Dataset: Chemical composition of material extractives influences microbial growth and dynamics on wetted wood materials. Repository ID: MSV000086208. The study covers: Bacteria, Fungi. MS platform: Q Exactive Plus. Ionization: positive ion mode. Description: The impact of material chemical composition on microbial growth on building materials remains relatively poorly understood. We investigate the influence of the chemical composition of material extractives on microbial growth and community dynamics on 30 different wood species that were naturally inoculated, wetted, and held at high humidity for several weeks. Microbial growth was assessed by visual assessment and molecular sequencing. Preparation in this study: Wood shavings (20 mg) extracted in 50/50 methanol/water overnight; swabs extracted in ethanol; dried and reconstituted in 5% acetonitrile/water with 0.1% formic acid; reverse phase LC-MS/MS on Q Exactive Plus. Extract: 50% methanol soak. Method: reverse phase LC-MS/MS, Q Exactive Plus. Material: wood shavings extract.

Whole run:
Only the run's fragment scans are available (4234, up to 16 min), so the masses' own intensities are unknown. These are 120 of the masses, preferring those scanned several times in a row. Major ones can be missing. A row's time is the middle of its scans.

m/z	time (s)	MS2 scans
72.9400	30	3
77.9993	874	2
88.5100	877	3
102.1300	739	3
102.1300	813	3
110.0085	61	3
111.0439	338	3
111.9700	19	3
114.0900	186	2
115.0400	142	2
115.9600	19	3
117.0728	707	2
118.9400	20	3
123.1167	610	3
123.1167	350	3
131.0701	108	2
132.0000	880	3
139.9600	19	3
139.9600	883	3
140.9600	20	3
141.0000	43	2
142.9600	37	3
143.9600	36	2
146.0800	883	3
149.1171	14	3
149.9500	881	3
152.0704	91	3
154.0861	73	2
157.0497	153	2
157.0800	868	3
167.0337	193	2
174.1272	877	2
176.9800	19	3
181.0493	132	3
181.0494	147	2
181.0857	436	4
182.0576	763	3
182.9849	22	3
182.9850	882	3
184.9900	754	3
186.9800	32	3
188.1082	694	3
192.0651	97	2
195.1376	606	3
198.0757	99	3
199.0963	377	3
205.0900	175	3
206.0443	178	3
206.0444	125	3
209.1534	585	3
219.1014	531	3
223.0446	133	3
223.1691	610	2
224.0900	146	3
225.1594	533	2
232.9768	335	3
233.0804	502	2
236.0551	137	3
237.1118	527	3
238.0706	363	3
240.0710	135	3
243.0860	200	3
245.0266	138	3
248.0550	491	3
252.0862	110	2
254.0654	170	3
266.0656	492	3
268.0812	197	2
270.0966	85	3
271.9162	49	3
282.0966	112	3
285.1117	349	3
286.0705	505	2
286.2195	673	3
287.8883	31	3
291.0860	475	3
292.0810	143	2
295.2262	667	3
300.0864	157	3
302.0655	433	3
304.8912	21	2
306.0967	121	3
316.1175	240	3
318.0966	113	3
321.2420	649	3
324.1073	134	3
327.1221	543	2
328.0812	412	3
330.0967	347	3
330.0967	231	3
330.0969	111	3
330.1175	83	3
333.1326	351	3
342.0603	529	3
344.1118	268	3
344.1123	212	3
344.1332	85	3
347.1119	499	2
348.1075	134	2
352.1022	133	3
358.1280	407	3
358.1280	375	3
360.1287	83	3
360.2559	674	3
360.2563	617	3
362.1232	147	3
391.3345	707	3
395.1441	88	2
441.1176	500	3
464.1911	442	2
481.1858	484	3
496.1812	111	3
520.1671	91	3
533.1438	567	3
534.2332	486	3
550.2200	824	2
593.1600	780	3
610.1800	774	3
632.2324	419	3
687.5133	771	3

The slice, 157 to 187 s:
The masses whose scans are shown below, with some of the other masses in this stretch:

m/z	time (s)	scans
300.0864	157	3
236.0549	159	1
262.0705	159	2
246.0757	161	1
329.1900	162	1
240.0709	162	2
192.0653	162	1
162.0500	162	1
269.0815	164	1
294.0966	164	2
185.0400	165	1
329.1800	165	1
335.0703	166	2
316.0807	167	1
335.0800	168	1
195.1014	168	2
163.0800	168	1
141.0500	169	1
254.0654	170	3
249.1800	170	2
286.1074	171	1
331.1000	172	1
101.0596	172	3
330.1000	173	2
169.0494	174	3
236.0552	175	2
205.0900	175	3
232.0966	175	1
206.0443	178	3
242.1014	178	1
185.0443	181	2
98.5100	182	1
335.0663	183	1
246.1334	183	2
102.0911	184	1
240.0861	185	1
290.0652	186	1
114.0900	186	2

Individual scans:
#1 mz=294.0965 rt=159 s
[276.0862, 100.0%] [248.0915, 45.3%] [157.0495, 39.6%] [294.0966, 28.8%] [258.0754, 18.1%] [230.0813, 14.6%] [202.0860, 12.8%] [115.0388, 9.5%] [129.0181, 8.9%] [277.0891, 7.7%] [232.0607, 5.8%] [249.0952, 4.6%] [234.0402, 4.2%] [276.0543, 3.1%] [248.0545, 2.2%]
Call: Likely formula C14H15NO6 ([M+H]+, ion C14H16NO6+).
Annotated peaks:
  294.0966: C14H16NO6+ (precursor)
  276.0862: C14H14NO5+ (H2O lost)
  258.0754: C14H12NO4+ (2 H2O lost)
  248.0915: C13H14NO4+ (CH2O2 lost)
  234.0402: C11H8NO5+ (C3H8O lost)
  232.0607: C12H10NO4+ (C2H6O2 lost)
  230.0813: C13H12NO3+ (CH2O2 + H2O lost)
  202.0860: C12H12NO2+ (C2H4O4 lost)
  157.0495: C7H9O4+ (C7H7NO2 lost)
  129.0181: C5H5O4+ (C9H11NO2 lost)
  115.0388: C5H7O3+ (C9H9NO3 lost)

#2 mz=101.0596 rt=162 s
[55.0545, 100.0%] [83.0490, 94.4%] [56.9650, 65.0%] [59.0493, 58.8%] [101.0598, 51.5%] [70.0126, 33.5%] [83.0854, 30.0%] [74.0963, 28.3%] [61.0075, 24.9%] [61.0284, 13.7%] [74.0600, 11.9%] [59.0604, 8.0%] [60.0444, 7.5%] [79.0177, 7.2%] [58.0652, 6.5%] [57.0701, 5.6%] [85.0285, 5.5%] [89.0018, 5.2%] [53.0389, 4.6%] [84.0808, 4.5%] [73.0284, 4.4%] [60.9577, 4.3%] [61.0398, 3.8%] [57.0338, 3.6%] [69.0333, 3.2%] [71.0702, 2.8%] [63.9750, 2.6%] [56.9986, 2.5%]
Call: The ion is C5H9O2+. Possibly formed in the source.
Annotated peaks:
  101.0598: C5H9O2+ (precursor)
  85.0285: C4H5O2+ (CH4 lost)
  83.0490: C5H7O+ (H2O lost)
  73.0284: C3H5O2+ (C2H4 lost)
  61.0284: C2H5O2+ (C3H4 lost)
  59.0493: C3H7O+ (C2H2O lost)
  57.0701: C4H9+ (CO2 lost)
  55.0545: C4H7+ (CH2O2 lost)
  53.0389: C4H5+ (CH4O2 lost)

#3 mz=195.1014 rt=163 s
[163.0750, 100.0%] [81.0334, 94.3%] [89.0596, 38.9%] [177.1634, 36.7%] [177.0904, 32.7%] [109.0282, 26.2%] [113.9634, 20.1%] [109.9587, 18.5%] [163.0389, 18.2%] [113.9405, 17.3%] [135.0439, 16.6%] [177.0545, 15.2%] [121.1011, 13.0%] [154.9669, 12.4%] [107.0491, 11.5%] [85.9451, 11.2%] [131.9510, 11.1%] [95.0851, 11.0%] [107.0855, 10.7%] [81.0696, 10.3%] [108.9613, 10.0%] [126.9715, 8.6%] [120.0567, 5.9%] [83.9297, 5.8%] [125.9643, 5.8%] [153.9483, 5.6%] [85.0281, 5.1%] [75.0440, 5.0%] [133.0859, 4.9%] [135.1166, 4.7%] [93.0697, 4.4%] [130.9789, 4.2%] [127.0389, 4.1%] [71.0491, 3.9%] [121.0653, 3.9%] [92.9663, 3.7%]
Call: Likely formula C11H14O3 ([M+H]+, ion C11H15O3+).
Annotated peaks:
  177.0904: C11H13O2+ (H2O lost)
  163.0750: C10H11O2+ (CH4O lost)
  135.0439: C8H7O2+ (C3H8O lost)
  127.0389: C6H7O3+ (C5H8 lost)
  121.1011: C9H13+ (C2H2O3 lost)
  109.0282: C6H5O2+ (C5H10O lost)
  107.0855: C8H11+ (C3H4O3 lost)
  107.0491: C7H7O+ (C4H8O2 lost)
  95.0851: C7H11+ (C4H4O3 lost)
  93.0697: C7H9+ (C4H6O3 lost)
  85.0281: C4H5O2+ (C7H10O lost)
  81.0696: C6H9+ (C5H6O3 lost)
  81.0334: C5H5O+ (C6H10O2 lost)
  75.0440: C3H7O2+ (C8H8O lost)

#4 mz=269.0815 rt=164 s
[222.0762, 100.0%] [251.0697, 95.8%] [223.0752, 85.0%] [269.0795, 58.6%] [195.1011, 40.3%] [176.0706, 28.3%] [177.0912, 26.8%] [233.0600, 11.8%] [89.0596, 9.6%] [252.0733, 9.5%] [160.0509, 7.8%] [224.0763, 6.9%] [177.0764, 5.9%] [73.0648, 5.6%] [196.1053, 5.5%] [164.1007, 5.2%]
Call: The ion is C16H13O4+.

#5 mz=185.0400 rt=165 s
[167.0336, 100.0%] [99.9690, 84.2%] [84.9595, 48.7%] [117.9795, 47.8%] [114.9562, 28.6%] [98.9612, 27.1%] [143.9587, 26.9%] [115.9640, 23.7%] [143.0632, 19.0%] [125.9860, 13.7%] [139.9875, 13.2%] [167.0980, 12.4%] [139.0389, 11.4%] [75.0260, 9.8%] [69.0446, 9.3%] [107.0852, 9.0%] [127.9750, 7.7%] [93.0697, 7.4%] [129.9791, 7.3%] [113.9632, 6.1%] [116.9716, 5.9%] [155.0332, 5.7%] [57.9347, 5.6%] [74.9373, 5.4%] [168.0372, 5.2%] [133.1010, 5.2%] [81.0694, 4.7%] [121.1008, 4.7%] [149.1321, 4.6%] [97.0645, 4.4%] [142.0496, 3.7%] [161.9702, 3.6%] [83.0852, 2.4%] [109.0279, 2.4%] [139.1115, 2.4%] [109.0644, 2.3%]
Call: Likely inorganic or metal-containing ion.

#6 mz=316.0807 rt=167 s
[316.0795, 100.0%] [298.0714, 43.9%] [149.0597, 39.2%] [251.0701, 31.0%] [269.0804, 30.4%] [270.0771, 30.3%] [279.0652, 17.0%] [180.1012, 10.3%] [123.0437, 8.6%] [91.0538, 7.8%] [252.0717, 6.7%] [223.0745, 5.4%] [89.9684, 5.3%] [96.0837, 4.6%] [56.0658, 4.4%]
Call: Ion formula probably C14H15NNaO6+. This ion alone may not settle the call.

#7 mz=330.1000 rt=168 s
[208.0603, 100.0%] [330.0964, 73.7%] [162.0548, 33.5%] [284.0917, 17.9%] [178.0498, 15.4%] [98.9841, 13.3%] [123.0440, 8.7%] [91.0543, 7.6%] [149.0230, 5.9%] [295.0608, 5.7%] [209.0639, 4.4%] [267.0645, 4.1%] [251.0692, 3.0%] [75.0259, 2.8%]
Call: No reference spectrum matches. No confident formula. By mass alone: 123.0440 C7H7O2+, 91.0543 C7H7+.

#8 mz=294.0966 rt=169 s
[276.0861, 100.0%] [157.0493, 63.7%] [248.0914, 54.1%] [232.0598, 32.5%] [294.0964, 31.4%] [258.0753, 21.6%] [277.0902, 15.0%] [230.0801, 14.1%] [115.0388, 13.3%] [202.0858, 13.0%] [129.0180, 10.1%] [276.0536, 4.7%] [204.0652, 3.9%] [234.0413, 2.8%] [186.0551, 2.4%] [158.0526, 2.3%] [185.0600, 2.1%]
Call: Likely formula C14H15NO6 ([M+H]+, ion C14H16NO6+).
Annotated peaks:
  294.0964: C14H16NO6+ (precursor)
  276.0861: C14H14NO5+ (H2O lost)
  258.0753: C14H12NO4+ (2 H2O lost)
  248.0914: C13H14NO4+ (CH2O2 lost)
  232.0598: C12H10NO4+ (C2H6O2 lost)
  230.0801: C13H12NO3+ (CH2O2 + H2O lost)
  202.0858: C12H12NO2+ (C2H4O4 lost)
  157.0493: C7H9O4+ (C7H7NO2 lost)
  129.0180: C5H5O4+ (C9H11NO2 lost)
  115.0388: C5H7O3+ (C9H9NO3 lost)

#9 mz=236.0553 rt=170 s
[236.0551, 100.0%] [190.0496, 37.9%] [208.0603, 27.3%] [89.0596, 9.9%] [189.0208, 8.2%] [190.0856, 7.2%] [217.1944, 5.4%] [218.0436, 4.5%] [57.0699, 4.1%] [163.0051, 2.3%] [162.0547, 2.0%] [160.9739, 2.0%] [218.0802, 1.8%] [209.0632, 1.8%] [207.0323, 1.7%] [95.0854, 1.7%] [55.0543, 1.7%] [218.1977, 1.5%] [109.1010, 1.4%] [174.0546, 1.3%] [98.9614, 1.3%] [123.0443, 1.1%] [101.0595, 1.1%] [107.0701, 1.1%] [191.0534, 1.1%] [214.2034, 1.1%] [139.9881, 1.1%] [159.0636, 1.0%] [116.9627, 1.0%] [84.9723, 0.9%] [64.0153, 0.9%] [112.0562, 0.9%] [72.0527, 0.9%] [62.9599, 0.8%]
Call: Likely formula C11H9NO5 ([M+H]+, ion C11H10NO5+).
Annotated peaks:
  236.0551: C11H10NO5+ (precursor)
  218.0436: C11H8NO4+ (H2O lost)
  208.0603: C10H10NO4+ (CO lost)
  190.0496: C10H8NO3+ (CH2O2 lost)
  162.0547: C9H8NO2+ (C2H2O3 lost)

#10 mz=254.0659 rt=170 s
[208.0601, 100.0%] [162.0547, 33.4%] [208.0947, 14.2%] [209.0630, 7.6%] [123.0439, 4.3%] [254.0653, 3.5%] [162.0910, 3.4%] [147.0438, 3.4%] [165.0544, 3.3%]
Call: Likely formula C11H11NO6 ([M+H]+, ion C11H12NO6+). Likely class: Carboxylic acids and derivatives.
Annotated peaks:
  254.0653: C11H12NO6+ (precursor)
  208.0601: C10H10NO4+ (CH2O2 lost)
  162.0547: C9H8NO2+ (C2H4O4 lost)
  123.0439: C7H7O2+ (C4H5NO4 lost)
Ranked candidates for C11H11NO6 [M+H]+:
  3-(4-hydroxyphenyl)-2-(oxaloamino)propanoic acid, O=C(O)C(=O)NC(Cc1ccc(O)cc1)C(=O)O (in silico) (16%)
  not listed (84%)

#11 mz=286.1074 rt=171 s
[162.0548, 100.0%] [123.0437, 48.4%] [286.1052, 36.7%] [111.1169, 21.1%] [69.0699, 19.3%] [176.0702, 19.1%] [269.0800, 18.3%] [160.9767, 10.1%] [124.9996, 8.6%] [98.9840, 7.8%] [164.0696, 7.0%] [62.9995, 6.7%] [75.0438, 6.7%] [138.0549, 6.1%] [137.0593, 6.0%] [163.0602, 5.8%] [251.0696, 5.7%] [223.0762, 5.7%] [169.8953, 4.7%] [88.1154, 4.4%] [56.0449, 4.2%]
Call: The ion is C16H16NO4+.
Annotated peaks:
  286.1052: C16H16NO4+ (precursor)
  269.0800: C16H13O4+ (NH3 lost)
  251.0696: C16H11O3+ (H2O + NH3 lost)
  223.0762: C15H11O2+ (CH5NO2 lost)
  176.0702: C10H10NO2+ (C6H6O2 lost)
  164.0696: C9H10NO2+ (C7H6O2 lost)
  162.0548: C9H8NO2+ (C7H8O2 lost)
  138.0549: C7H8NO2+ (C9H8O2 lost)
  137.0593: C8H9O2+ (C8H7NO2 lost)
  123.0437: C7H7O2+ (C9H9NO2 lost)
  75.0438: C3H7O2+
  69.0699: C5H9+

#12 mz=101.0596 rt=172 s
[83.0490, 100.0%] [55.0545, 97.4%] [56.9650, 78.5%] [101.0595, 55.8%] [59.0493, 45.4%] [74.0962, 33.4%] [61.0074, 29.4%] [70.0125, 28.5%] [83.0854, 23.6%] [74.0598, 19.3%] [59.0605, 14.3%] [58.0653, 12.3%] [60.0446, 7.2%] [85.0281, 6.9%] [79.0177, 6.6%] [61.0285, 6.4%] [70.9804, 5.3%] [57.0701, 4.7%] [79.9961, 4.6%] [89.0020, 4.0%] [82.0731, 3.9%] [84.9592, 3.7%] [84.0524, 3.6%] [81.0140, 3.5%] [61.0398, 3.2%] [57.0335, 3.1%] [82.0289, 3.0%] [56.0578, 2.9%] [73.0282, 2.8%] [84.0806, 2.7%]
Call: The ion is C5H9O2+. Possibly formed in the source.
Annotated peaks:
  101.0595: C5H9O2+ (precursor)
  85.0281: C4H5O2+ (CH4 lost)
  83.0490: C5H7O+ (H2O lost)
  61.0285: C2H5O2+ (C3H4 lost)
  59.0493: C3H7O+ (C2H2O lost)
  57.0701: C4H9+ (CO2 lost)
  55.0545: C4H7+ (CH2O2 lost)

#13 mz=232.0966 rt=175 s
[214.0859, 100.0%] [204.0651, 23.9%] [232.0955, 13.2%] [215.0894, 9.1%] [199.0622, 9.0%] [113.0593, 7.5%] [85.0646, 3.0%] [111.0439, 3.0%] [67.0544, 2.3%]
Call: Likely formula C13H13NO3 ([M+H]+, ion C13H14NO3+).
Annotated peaks:
  232.0955: C13H14NO3+ (precursor)
  214.0859: C13H12NO2+ (H2O lost)
  204.0651: C11H10NO3+ (C2H4 lost)
  113.0593: C6H9O2+ (C7H5NO lost)

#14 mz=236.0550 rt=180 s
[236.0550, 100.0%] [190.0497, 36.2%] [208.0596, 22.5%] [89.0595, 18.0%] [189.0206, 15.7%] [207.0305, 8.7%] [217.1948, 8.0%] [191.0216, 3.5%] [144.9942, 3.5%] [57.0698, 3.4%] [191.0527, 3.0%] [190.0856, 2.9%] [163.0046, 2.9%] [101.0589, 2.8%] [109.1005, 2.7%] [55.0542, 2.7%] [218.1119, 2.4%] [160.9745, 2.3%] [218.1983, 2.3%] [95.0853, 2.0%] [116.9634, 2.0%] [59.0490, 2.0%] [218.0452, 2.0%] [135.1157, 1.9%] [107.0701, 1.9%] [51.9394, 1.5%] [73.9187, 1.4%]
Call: Likely formula C11H9NO5 ([M+H]+, ion C11H10NO5+).
Annotated peaks:
  236.0550: C11H10NO5+ (precursor)
  218.0452: C11H8NO4+ (H2O lost)
  208.0596: C10H10NO4+ (CO lost)
  190.0497: C10H8NO3+ (CH2O2 lost)

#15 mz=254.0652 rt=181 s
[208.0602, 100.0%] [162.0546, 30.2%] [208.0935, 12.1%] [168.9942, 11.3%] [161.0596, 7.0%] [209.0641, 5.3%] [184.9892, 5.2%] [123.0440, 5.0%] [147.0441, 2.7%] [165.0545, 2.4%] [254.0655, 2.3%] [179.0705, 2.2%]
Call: Likely formula C11H11NO6 ([M+H]+, ion C11H12NO6+). Likely class: Carboxylic acids and derivatives.
Annotated peaks:
  254.0655: C11H12NO6+ (precursor)
  208.0602: C10H10NO4+ (CH2O2 lost)
  162.0546: C9H8NO2+ (C2H4O4 lost)
  161.0596: C10H9O2+ (CH3NO4 lost)
  123.0440: C7H7O2+ (C4H5NO4 lost)
Ranked candidates for C11H11NO6 [M+H]+:
  3-(4-hydroxyphenyl)-2-(oxaloamino)propanoic acid, O=C(O)C(=O)NC(Cc1ccc(O)cc1)C(=O)O (in silico) (16%)
  not listed (84%)

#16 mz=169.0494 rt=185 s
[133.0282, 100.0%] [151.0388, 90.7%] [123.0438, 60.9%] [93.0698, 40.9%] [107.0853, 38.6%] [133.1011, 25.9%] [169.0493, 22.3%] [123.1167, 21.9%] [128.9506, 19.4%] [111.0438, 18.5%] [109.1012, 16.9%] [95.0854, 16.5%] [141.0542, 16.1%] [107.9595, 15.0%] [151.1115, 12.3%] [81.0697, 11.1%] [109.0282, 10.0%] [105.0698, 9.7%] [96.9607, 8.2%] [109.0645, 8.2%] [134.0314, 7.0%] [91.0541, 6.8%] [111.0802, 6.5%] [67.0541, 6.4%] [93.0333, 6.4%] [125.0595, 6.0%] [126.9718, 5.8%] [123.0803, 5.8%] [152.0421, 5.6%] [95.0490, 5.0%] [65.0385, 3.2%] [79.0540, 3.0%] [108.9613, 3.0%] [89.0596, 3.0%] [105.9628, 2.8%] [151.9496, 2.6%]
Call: Likely formula C8H8O4 ([M+H]+, ion C8H9O4+).
Annotated peaks:
  169.0493: C8H9O4+ (precursor)
  151.0388: C8H7O3+ (H2O lost)
  141.0542: C7H9O3+ (CO lost)
  133.0282: C8H5O2+ (2 H2O lost)
  125.0595: C7H9O2+ (CO2 lost)
  123.0438: C7H7O2+ (CH2O2 lost)
  111.0438: C6H7O2+ (C2H2O2 lost)
  109.0282: C6H5O2+ (C2H4O2 lost)
  95.0490: C6H7O+ (C2H2O3 lost)
  93.0333: C6H5O+ (C2H4O3 lost)
  91.0541: C7H7+ (CH2O4 lost)
  81.0697: C6H9+ (C2O4 lost)
  67.0541: C5H7+ (C3H2O4 lost)

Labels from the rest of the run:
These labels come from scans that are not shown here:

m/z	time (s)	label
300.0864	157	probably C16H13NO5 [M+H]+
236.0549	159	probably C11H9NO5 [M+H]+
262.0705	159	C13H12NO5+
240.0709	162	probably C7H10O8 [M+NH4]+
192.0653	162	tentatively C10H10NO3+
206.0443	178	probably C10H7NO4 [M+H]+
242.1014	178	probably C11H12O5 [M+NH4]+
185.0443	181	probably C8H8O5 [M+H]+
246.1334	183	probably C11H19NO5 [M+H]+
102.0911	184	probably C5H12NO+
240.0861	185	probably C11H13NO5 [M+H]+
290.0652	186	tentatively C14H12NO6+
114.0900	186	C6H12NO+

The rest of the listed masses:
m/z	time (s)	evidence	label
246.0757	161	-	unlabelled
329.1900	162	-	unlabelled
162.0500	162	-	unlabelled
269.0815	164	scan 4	probably C16H13O4+
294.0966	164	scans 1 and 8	probably C14H15NO6 [M+H]+
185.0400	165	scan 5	probably an inorganic or metal-containing ion
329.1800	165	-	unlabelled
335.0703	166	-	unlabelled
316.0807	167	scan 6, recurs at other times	tentatively C14H15NNaO6+ (perhaps background, or a peak's tail)
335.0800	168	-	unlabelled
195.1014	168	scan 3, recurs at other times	probably C11H14O3 [M+H]+ (perhaps background, or a peak's tail)
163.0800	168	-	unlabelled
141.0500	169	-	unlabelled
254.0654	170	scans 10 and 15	probably C11H11NO6 [M+H]+
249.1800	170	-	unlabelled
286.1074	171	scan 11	C16H16NO4+
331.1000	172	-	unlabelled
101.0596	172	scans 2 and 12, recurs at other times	C5H9O2+ (perhaps background, or a peak's tail)
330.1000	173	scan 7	unlabelled
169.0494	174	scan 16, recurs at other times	probably C8H8O4 [M+H]+ (perhaps background, or a peak's tail)
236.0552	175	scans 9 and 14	probably C11H9NO5 [M+H]+
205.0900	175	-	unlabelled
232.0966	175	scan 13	probably C13H13NO3 [M+H]+
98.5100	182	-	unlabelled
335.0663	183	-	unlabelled